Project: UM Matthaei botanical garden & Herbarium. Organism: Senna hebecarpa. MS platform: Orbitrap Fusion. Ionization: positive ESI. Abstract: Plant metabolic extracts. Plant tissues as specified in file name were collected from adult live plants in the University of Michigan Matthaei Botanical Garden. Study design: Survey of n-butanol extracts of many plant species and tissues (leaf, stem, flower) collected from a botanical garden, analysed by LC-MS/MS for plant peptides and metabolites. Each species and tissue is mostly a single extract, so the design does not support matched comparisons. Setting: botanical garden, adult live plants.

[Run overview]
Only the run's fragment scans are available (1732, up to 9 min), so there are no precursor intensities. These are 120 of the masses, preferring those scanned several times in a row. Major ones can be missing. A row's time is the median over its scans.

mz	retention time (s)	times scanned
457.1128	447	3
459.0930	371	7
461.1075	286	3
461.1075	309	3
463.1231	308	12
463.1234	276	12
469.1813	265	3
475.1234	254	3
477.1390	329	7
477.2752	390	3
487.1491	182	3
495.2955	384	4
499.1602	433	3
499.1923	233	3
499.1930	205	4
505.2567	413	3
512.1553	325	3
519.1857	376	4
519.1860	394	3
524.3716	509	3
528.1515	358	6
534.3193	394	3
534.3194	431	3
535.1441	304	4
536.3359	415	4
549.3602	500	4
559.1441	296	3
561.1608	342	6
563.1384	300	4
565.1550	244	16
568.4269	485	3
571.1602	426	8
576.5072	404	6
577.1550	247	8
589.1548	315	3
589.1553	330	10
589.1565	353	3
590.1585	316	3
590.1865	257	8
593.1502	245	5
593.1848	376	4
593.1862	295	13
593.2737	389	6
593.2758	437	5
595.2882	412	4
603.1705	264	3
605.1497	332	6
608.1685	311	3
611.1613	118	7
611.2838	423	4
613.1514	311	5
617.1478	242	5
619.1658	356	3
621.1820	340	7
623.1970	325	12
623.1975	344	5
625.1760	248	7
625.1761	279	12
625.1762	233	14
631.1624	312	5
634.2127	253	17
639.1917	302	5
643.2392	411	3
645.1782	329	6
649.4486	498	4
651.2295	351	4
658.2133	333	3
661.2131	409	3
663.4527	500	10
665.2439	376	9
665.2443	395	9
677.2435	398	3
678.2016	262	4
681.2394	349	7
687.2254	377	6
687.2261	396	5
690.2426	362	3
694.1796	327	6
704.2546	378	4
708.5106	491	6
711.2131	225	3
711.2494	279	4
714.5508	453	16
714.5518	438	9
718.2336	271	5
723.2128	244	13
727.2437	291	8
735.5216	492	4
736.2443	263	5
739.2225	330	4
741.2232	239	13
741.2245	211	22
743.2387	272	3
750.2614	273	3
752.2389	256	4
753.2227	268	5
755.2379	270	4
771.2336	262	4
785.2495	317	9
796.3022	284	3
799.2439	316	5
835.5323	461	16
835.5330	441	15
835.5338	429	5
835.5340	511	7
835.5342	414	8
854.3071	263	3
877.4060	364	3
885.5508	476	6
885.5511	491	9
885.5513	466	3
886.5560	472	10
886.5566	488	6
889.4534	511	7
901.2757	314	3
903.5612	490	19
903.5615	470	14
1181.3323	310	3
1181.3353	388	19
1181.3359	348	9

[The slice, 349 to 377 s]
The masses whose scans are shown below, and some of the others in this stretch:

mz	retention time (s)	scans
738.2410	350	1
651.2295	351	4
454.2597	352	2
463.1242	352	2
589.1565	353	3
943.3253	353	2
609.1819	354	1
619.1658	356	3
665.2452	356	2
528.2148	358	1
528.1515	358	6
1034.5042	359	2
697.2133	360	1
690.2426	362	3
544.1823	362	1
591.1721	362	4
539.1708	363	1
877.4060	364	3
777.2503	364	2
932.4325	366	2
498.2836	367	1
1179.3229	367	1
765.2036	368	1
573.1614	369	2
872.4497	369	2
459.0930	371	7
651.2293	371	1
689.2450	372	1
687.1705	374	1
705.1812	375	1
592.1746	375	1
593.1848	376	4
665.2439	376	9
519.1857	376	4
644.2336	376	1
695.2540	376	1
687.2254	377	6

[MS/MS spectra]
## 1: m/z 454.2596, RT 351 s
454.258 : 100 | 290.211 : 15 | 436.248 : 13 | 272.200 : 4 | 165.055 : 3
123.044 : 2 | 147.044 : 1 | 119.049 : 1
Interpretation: Ion formula probably C27H36NO5+.
Peaks:
m/z 119.049 C8H7O+
m/z 123.044 C7H7O2+
m/z 147.044 C9H7O2+
m/z 165.055 C9H9O3+
m/z 272.200 C18H26NO+
m/z 290.211 C18H28NO2+
m/z 436.248 C27H34NO4+
m/z 454.258 C27H36NO5+ (precursor)

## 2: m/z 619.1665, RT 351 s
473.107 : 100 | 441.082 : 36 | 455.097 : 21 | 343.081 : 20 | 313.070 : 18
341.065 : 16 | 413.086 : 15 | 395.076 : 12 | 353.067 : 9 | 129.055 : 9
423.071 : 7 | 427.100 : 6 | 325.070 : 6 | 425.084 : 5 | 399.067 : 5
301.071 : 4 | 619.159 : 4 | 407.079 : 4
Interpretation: Likely formula C29H30O15 ([M+H]+, ion C29H31O15+).
Peaks:
m/z 129.055 C6H9O3+
m/z 301.071 C16H13O6+
m/z 313.070 C17H13O6+
m/z 325.070 C18H13O6+
m/z 341.065 C18H13O7+
m/z 343.081 C18H15O7+
m/z 353.067 C19H13O7+
m/z 395.076 C21H15O8+
m/z 413.086 C21H17O9+
m/z 423.071 C22H15O9+
m/z 441.082 C22H17O10+
m/z 455.097 C23H19O10+
m/z 473.107 C23H21O11+
m/z 619.159 C29H31O15+ (precursor)

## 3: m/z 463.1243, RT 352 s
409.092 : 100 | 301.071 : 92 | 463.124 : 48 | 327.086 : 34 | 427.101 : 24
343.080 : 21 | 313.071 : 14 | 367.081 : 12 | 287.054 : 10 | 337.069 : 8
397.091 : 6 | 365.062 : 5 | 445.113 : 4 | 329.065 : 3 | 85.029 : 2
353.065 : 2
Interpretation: The ion is C22H23O11+.
Peaks:
m/z 287.054 C15H11O6+
m/z 301.071 C16H13O6+
m/z 313.071 C17H13O6+
m/z 327.086 C18H15O6+
m/z 337.069 C19H13O6+
m/z 343.080 C18H15O7+
m/z 367.081 C20H15O7+
m/z 397.091 C21H17O8+
m/z 409.092 C22H17O8+
m/z 427.101 C22H19O9+
m/z 445.113 C22H21O10+
m/z 463.124 C22H23O11+ (precursor)

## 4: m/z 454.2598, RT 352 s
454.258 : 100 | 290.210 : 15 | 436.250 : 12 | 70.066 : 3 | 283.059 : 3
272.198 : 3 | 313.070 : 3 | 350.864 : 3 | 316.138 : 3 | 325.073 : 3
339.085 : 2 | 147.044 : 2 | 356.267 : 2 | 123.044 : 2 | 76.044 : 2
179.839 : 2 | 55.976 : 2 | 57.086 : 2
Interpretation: Ion formula probably C27H36NO5+. This scan alone may not settle the call.
Peaks:
m/z 70.066 C4H8N+
m/z 123.044 C7H7O2+
m/z 147.044 C9H7O2+
m/z 436.250 C27H34NO4+
m/z 454.258 C27H36NO5+ (precursor)

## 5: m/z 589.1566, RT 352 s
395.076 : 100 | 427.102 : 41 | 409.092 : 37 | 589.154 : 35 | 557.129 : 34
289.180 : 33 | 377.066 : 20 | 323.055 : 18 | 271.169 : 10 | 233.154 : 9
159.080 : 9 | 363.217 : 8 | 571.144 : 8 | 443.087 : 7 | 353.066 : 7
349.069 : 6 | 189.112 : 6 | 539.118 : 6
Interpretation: Ion formula probably C28H29O14+.
Peaks:
m/z 159.080 C11H11O+
m/z 189.112 C9H17O4+
m/z 233.154 C15H21O2+
m/z 271.169 C18H23O2+
m/z 323.055 C18H11O6+
m/z 353.066 C19H13O7+
m/z 377.066 C21H13O7+
m/z 395.076 C21H15O8+
m/z 409.092 C22H17O8+
m/z 427.102 C22H19O9+
m/z 539.118 C27H23O12+
m/z 557.129 C27H25O13+
m/z 571.144 C28H27O13+
m/z 589.154 C28H29O14+ (precursor)

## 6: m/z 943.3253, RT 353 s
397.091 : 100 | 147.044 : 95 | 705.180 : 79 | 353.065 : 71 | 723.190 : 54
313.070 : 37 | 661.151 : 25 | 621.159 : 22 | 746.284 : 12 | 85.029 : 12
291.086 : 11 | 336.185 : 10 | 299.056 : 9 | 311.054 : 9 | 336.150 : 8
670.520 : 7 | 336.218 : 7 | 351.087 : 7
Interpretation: Likely formula C44H56O21 ([M+Na]+, ion C44H56NaO21+). This ion alone may not settle the call.
Peaks:
m/z 85.029 C4H5O2+
m/z 147.044 C9H7O2+
m/z 291.086 C15H15O6+
m/z 299.056 C16H11O6+
m/z 351.087 C20H15O6+
m/z 353.065 C19H13O7+
m/z 661.151 C32H30NaO14+
m/z 705.180 C34H34NaO15+
m/z 723.190 C34H36NaO16+

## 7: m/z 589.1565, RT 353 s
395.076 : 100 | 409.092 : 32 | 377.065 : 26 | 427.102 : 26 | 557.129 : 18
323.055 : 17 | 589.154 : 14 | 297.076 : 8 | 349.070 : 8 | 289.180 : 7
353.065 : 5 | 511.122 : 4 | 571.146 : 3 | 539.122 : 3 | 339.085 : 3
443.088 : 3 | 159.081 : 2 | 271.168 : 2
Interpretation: Ion formula probably C28H29O14+.
Peaks:
m/z 297.076 C17H13O5+
m/z 323.055 C18H11O6+
m/z 349.070 C20H13O6+
m/z 353.065 C19H13O7+
m/z 377.065 C21H13O7+
m/z 395.076 C21H15O8+
m/z 409.092 C22H17O8+
m/z 427.102 C22H19O9+
m/z 557.129 C27H25O13+
m/z 589.154 C28H29O14+ (precursor)

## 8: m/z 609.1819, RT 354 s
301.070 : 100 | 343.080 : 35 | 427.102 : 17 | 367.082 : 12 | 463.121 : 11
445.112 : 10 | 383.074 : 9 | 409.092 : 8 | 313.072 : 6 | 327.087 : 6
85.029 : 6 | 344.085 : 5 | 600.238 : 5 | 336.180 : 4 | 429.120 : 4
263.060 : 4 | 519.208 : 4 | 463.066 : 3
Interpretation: Likely formula C28H32O15 ([M+H]+, ion C28H33O15+). Likely class: Flavonoids.
Peaks:
m/z 85.029 C4H5O2+
m/z 301.070 C16H13O6+
m/z 313.072 C17H13O6+
m/z 327.087 C18H15O6+
m/z 343.080 C18H15O7+
m/z 367.082 C20H15O7+
m/z 427.102 C22H19O9+
m/z 429.120 C22H21O9+
m/z 445.112 C22H21O10+

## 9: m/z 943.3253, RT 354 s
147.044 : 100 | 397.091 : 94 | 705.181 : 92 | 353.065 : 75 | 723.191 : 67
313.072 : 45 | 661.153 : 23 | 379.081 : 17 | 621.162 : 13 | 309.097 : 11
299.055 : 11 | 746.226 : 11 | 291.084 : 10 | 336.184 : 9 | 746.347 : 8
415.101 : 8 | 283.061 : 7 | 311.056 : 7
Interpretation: Likely formula C44H56O21 ([M+Na]+, ion C44H56NaO21+). This ion alone may not settle the call.
Peaks:
m/z 147.044 C9H7O2+
m/z 283.061 C16H11O5+
m/z 291.084 C13H16NaO6+
m/z 299.055 C16H11O6+
m/z 309.097 C15H17O7+
m/z 311.056 C17H11O6+
m/z 313.072 C17H13O6+
m/z 661.153 C32H30NaO14+
m/z 705.181 C34H34NaO15+
m/z 723.191 C34H36NaO16+

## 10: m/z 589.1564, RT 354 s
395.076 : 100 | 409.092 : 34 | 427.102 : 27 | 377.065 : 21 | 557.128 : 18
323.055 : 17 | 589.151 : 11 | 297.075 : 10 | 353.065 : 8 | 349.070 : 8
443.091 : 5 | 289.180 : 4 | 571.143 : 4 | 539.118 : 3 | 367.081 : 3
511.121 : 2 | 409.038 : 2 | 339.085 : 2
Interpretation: Ion formula probably C28H29O14+.
Peaks:
m/z 297.075 C17H13O5+
m/z 323.055 C18H11O6+
m/z 349.070 C20H13O6+
m/z 353.065 C19H13O7+
m/z 377.065 C21H13O7+
m/z 395.076 C21H15O8+
m/z 409.092 C22H17O8+
m/z 427.102 C22H19O9+
m/z 557.128 C27H25O13+
m/z 571.143 C28H27O13+
m/z 589.151 C28H29O14+ (precursor)

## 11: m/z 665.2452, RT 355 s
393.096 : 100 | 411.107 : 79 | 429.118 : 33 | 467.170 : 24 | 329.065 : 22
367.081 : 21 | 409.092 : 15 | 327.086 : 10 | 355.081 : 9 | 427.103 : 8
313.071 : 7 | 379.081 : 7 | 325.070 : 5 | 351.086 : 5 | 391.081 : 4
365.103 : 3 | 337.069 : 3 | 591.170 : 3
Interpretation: Likely formula C32H40O15 ([M+H]+, ion C32H41O15+).
Peaks:
m/z 313.071 C17H13O6+
m/z 325.070 C18H13O6+
m/z 327.086 C18H15O6+
m/z 329.065 C17H13O7+
m/z 351.086 C20H15O6+
m/z 355.081 C19H15O7+
m/z 367.081 C20H15O7+
m/z 411.107 C22H19O8+
m/z 427.103 C22H19O9+
m/z 429.118 C22H21O9+
m/z 467.170 C26H27O8+

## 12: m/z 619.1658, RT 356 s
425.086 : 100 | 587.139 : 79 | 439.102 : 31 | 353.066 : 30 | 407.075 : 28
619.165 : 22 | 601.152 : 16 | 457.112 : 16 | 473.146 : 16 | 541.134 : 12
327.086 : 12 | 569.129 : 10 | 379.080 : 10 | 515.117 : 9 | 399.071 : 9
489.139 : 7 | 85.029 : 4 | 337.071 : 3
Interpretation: The ion is C29H31O15+.
Peaks:
m/z 327.086 C18H15O6+
m/z 353.066 C19H13O7+
m/z 379.080 C21H15O7+
m/z 399.071 C20H15O9+
m/z 407.075 C22H15O8+
m/z 425.086 C22H17O9+
m/z 439.102 C23H19O9+
m/z 457.112 C23H21O10+
m/z 473.146 C24H25O10+
m/z 489.139 C24H25O11+
m/z 515.117 C25H23O12+
m/z 541.134 C27H25O12+
m/z 569.129 C28H25O13+
m/z 587.139 C28H27O14+
m/z 619.165 C29H31O15+ (precursor)

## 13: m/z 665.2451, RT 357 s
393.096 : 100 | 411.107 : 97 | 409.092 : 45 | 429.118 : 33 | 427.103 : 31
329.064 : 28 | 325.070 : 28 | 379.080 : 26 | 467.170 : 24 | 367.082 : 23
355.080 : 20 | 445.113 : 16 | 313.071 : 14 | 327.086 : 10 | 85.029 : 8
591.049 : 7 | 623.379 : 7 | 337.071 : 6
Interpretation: Likely formula C32H40O15 ([M+H]+, ion C32H41O15+).
Peaks:
m/z 85.029 C4H5O2+
m/z 313.071 C17H13O6+
m/z 325.070 C18H13O6+
m/z 327.086 C18H15O6+
m/z 329.064 C17H13O7+
m/z 337.071 C19H13O6+
m/z 367.082 C20H15O7+
m/z 411.107 C22H19O8+
m/z 427.103 C22H19O9+
m/z 429.118 C22H21O9+
m/z 445.113 C22H21O10+
m/z 467.170 C26H27O8+

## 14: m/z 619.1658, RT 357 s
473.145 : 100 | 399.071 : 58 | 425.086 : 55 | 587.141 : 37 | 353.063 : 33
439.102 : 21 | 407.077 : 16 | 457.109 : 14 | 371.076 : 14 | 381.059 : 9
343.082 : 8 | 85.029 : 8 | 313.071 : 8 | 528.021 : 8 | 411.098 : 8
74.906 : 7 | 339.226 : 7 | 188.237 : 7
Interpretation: The ion is C29H31O15+. This scan alone may not settle the call.
Peaks:
m/z 85.029 C4H5O2+
m/z 313.071 C17H13O6+
m/z 343.082 C18H15O7+
m/z 371.076 C19H15O8+
m/z 381.059 C20H13O8+
m/z 399.071 C20H15O9+
m/z 407.077 C22H15O8+
m/z 425.086 C22H17O9+
m/z 439.102 C23H19O9+
m/z 473.145 C24H25O10+
m/z 587.141 C28H27O14+

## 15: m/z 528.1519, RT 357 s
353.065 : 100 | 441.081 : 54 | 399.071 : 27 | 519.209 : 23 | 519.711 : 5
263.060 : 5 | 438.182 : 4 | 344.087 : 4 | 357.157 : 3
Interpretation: Candidate ion formulas, none certain: C26H26NO11+ 0.14.

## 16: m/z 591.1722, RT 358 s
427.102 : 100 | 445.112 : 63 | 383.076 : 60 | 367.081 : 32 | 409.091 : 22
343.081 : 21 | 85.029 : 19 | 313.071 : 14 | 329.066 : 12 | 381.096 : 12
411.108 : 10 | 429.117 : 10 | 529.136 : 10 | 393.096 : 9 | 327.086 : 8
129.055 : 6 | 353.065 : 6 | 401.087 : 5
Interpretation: Likely formula C28H30O14 ([M+H]+, ion C28H31O14+). Likely class: Flavonoids.
Ranked candidates for C28H30O14 [M+H]+:
COc1cc(-c2cc(=O)c3c(O)c(C4OC(C)C(O)C(=O)C4OC4OC(C)C(O)C(O)C4O)c(O)cc3o2)ccc1O (in silico) (12%)
none of these (88%)
Peaks:
m/z 85.029 C4H5O2+
m/z 129.055 C6H9O3+
m/z 313.071 C17H13O6+
m/z 327.086 C18H15O6+
m/z 329.066 C17H13O7+
m/z 343.081 C18H15O7+
m/z 353.065 C19H13O7+
m/z 367.081 C20H15O7+
m/z 381.096 C21H17O7+
m/z 383.076 C20H15O8+
m/z 393.096 C22H17O7+
m/z 401.087 C20H17O9+
m/z 409.091 C22H17O8+
m/z 411.108 C22H19O8+
m/z 427.102 C22H19O9+
m/z 429.117 C22H21O9+
m/z 445.112 C22H21O10+
m/z 529.136 C26H25O12+

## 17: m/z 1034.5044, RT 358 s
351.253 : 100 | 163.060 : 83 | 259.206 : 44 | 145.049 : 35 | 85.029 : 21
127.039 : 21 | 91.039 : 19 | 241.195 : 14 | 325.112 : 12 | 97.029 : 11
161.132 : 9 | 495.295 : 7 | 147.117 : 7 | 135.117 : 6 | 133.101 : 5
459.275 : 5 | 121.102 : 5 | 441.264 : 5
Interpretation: Small ions: 161.132 C12H17+, 147.117 C11H15+, 135.117 C10H15+, 133.101 C10H13+, 97.029 C5H5O2+, 91.039 C3H7O3+, 85.029 C4H5O2+.

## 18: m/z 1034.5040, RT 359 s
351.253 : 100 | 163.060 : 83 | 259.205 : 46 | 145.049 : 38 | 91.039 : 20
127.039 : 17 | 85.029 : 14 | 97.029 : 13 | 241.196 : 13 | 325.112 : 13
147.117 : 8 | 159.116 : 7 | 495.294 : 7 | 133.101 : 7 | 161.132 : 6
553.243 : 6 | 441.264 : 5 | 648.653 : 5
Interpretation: Small ions: 161.132 C12H17+, 159.116 C12H15+, 147.117 C11H15+, 133.101 C10H13+, 127.039 C6H7O3+, 97.029 C5H5O2+, 91.039 C3H7O3+, 85.029 C4H5O2+.

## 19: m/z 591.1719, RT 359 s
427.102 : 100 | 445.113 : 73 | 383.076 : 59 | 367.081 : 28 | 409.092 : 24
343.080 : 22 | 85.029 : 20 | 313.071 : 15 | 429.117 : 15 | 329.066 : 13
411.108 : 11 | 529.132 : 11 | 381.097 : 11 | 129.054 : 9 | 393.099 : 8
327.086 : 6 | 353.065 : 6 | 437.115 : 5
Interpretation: Likely formula C28H30O14 ([M+H]+, ion C28H31O14+). Likely class: Flavonoids.
Ranked candidates for C28H30O14 [M+H]+:
COc1cc(-c2cc(=O)c3c(O)c(C4OC(C)C(O)C(=O)C4OC4OC(C)C(O)C(O)C4O)c(O)cc3o2)ccc1O (in silico) (12%)
none of these (88%)
Peaks:
m/z 85.029 C4H5O2+
m/z 129.054 C6H9O3+
m/z 313.071 C17H13O6+
m/z 327.086 C18H15O6+
m/z 329.066 C17H13O7+
m/z 343.080 C18H15O7+
m/z 353.065 C19H13O7+
m/z 367.081 C20H15O7+
m/z 381.097 C21H17O7+
m/z 383.076 C20H15O8+
m/z 393.099 C22H17O7+
m/z 409.092 C22H17O8+
m/z 411.108 C22H19O8+
m/z 427.102 C22H19O9+
m/z 429.117 C22H21O9+
m/z 445.113 C22H21O10+
m/z 529.132 C26H25O12+

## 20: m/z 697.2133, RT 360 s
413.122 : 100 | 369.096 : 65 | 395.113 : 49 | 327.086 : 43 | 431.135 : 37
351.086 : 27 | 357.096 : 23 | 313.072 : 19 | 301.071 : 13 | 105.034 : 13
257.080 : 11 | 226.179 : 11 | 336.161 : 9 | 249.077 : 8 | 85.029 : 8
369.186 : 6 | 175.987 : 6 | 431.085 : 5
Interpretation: Ion formula probably C35H37O15+.
Peaks:
m/z 85.029 C4H5O2+
m/z 105.034 C7H5O+
m/z 249.077 C13H13O5+
m/z 257.080 C15H13O4+
m/z 301.071 C16H13O6+
m/z 313.072 C17H13O6+
m/z 327.086 C18H15O6+
m/z 351.086 C20H15O6+
m/z 357.096 C19H17O7+
m/z 369.096 C20H17O7+
m/z 369.186 C26H25O2+
m/z 395.113 C22H19O7+
m/z 413.122 C22H21O8+
m/z 431.085 C17H19O13+
m/z 431.135 C22H23O9+

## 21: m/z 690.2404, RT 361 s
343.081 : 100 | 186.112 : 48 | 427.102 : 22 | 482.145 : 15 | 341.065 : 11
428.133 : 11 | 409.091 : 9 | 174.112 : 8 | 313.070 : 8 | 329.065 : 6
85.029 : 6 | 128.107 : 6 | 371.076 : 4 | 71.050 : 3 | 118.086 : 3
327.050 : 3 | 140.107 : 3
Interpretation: Small ions: 85.029 C4H5O2+. Candidate ion formulas, none certain: C33H40NO15+ 0.42.

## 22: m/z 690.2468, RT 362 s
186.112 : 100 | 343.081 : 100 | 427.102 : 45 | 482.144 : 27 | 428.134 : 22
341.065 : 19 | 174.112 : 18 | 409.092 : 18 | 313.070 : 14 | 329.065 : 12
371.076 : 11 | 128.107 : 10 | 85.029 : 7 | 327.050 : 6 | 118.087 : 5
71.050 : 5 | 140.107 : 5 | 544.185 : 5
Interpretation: Small ions: 128.107 C7H14NO+, 118.087 C5H12NO2+, 85.029 C4H5O2+, 71.050 C4H7O+.

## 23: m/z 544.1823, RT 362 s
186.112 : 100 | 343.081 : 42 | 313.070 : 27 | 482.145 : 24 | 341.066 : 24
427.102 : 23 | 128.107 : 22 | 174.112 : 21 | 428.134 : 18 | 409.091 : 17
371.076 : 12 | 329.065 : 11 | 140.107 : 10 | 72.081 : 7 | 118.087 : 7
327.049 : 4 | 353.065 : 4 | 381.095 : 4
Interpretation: Likely formula C27H29NO11 ([M+H]+, ion C27H30NO11+).
Peaks:
m/z 72.081 C4H10N+
m/z 118.087 C5H12NO2+
m/z 128.107 C7H14NO+
m/z 140.107 C8H14NO+
m/z 174.112 C8H16NO3+
m/z 186.112 C9H16NO3+
m/z 313.070 C17H13O6+
m/z 327.049 C17H11O7+
m/z 329.065 C17H13O7+
m/z 341.066 C18H13O7+
m/z 343.081 C18H15O7+
m/z 371.076 C19H15O8+
m/z 409.091 C22H17O8+
m/z 427.102 C22H19O9+
m/z 428.134 C22H22NO8+
m/z 482.145 C25H24NO9+

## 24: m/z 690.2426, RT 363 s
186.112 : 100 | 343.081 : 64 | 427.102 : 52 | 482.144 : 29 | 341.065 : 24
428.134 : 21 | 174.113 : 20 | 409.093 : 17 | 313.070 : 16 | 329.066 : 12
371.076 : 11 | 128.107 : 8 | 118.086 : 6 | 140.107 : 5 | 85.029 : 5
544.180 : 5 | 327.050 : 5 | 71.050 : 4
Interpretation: Ion formula probably C32H42NaO15+. What was isolated is the M+1 isotope of that ion.

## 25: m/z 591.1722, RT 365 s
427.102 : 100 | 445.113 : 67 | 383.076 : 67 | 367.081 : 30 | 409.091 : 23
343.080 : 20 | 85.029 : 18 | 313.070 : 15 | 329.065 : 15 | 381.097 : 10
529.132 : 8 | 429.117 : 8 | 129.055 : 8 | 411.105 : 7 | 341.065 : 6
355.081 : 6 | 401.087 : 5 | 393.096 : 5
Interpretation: Likely formula C28H30O14 ([M+H]+, ion C28H31O14+). Likely class: Flavonoids.
Ranked candidates for C28H30O14 [M+H]+:
COc1cc(-c2cc(=O)c3c(O)c(C4OC(C)C(O)C(=O)C4OC4OC(C)C(O)C(O)C4O)c(O)cc3o2)ccc1O (in silico) (12%)
none of these (88%)
Peaks:
m/z 85.029 C4H5O2+
m/z 129.055 C6H9O3+
m/z 313.070 C17H13O6+
m/z 329.065 C17H13O7+
m/z 341.065 C18H13O7+
m/z 343.080 C18H15O7+
m/z 355.081 C19H15O7+
m/z 367.081 C20H15O7+
m/z 381.097 C21H17O7+
m/z 383.076 C20H15O8+
m/z 393.096 C22H17O7+
m/z 401.087 C20H17O9+
m/z 409.091 C22H17O8+
m/z 427.102 C22H19O9+
m/z 429.117 C22H21O9+
m/z 445.113 C22H21O10+
m/z 529.132 C26H25O12+

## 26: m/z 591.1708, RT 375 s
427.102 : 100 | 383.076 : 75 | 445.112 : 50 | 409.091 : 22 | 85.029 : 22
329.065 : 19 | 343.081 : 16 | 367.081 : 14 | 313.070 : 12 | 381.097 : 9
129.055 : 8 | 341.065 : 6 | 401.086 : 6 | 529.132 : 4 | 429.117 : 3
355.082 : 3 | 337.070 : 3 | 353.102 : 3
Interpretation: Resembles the [M+H]+ spectrum of Cassiaoccidentalin A (CC1OC(c2c(O)cc3oc(-c4ccc(O)cc4)cc(=O)c3c2O)C(OC2OC(C)C(O)C(O)C2O)C(=O)C1O, m/z 561.1603); the precursor differs by +CH2O. Ion C28H31O14+, neutral C28H30O14. The scaffold is a hypothesis.
Peaks:
m/z 85.029 C4H5O2+
m/z 129.055 C6H9O3+
m/z 313.070 C17H13O6+
m/z 329.065 C17H13O7+
m/z 337.070 C19H13O6+
m/z 341.065 C18H13O7+
m/z 343.081 C18H15O7+
m/z 353.102 C20H17O6+
m/z 355.082 C19H15O7+
m/z 367.081 C20H15O7+
m/z 381.097 C21H17O7+
m/z 383.076 C20H15O8+
m/z 401.086 C20H17O9+
m/z 409.091 C22H17O8+
m/z 427.102 C22H19O9+
m/z 445.112 C22H21O10+

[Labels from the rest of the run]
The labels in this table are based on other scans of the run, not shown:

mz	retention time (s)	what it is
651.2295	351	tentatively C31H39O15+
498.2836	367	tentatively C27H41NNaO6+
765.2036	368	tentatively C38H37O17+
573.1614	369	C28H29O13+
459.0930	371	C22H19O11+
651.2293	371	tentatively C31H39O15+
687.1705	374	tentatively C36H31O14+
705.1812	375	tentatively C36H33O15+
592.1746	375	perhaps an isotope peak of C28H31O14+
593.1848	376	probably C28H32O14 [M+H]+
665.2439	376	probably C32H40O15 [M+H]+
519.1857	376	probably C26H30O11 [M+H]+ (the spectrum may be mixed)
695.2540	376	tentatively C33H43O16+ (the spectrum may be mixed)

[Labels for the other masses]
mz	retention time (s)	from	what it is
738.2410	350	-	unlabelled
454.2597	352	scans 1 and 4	tentatively C27H36NO5+
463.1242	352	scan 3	C22H23O11+
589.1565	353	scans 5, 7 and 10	tentatively C28H29O14+
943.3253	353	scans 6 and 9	probably C44H56O21 [M+Na]+
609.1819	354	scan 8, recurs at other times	probably C28H32O15 [M+H]+ (perhaps background, or a peak's tail)
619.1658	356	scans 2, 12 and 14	probably C29H30O15 [M+H]+
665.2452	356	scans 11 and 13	probably C32H40O15 [M+H]+
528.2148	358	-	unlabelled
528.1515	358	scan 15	unlabelled
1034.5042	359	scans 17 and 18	unlabelled
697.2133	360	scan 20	tentatively C35H37O15+
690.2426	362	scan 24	perhaps an isotope peak of C32H42NaO15+
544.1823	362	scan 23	probably C27H29NO11 [M+H]+
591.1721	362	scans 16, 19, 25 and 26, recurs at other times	probably C28H30O14 [M+H]+ (perhaps background, or a peak's tail)
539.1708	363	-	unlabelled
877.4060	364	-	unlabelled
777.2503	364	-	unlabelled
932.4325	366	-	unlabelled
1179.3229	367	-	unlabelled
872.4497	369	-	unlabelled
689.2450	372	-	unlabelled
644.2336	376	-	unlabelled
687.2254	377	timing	probably [M+Na]+ of the molecule that gives 665.2439 (C32H40O15)

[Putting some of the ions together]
- At 376 s, 2 masses probably come from one molecule, C32H40O15: 665.2439 [M+H]+ and 687.2254 [M+Na]+.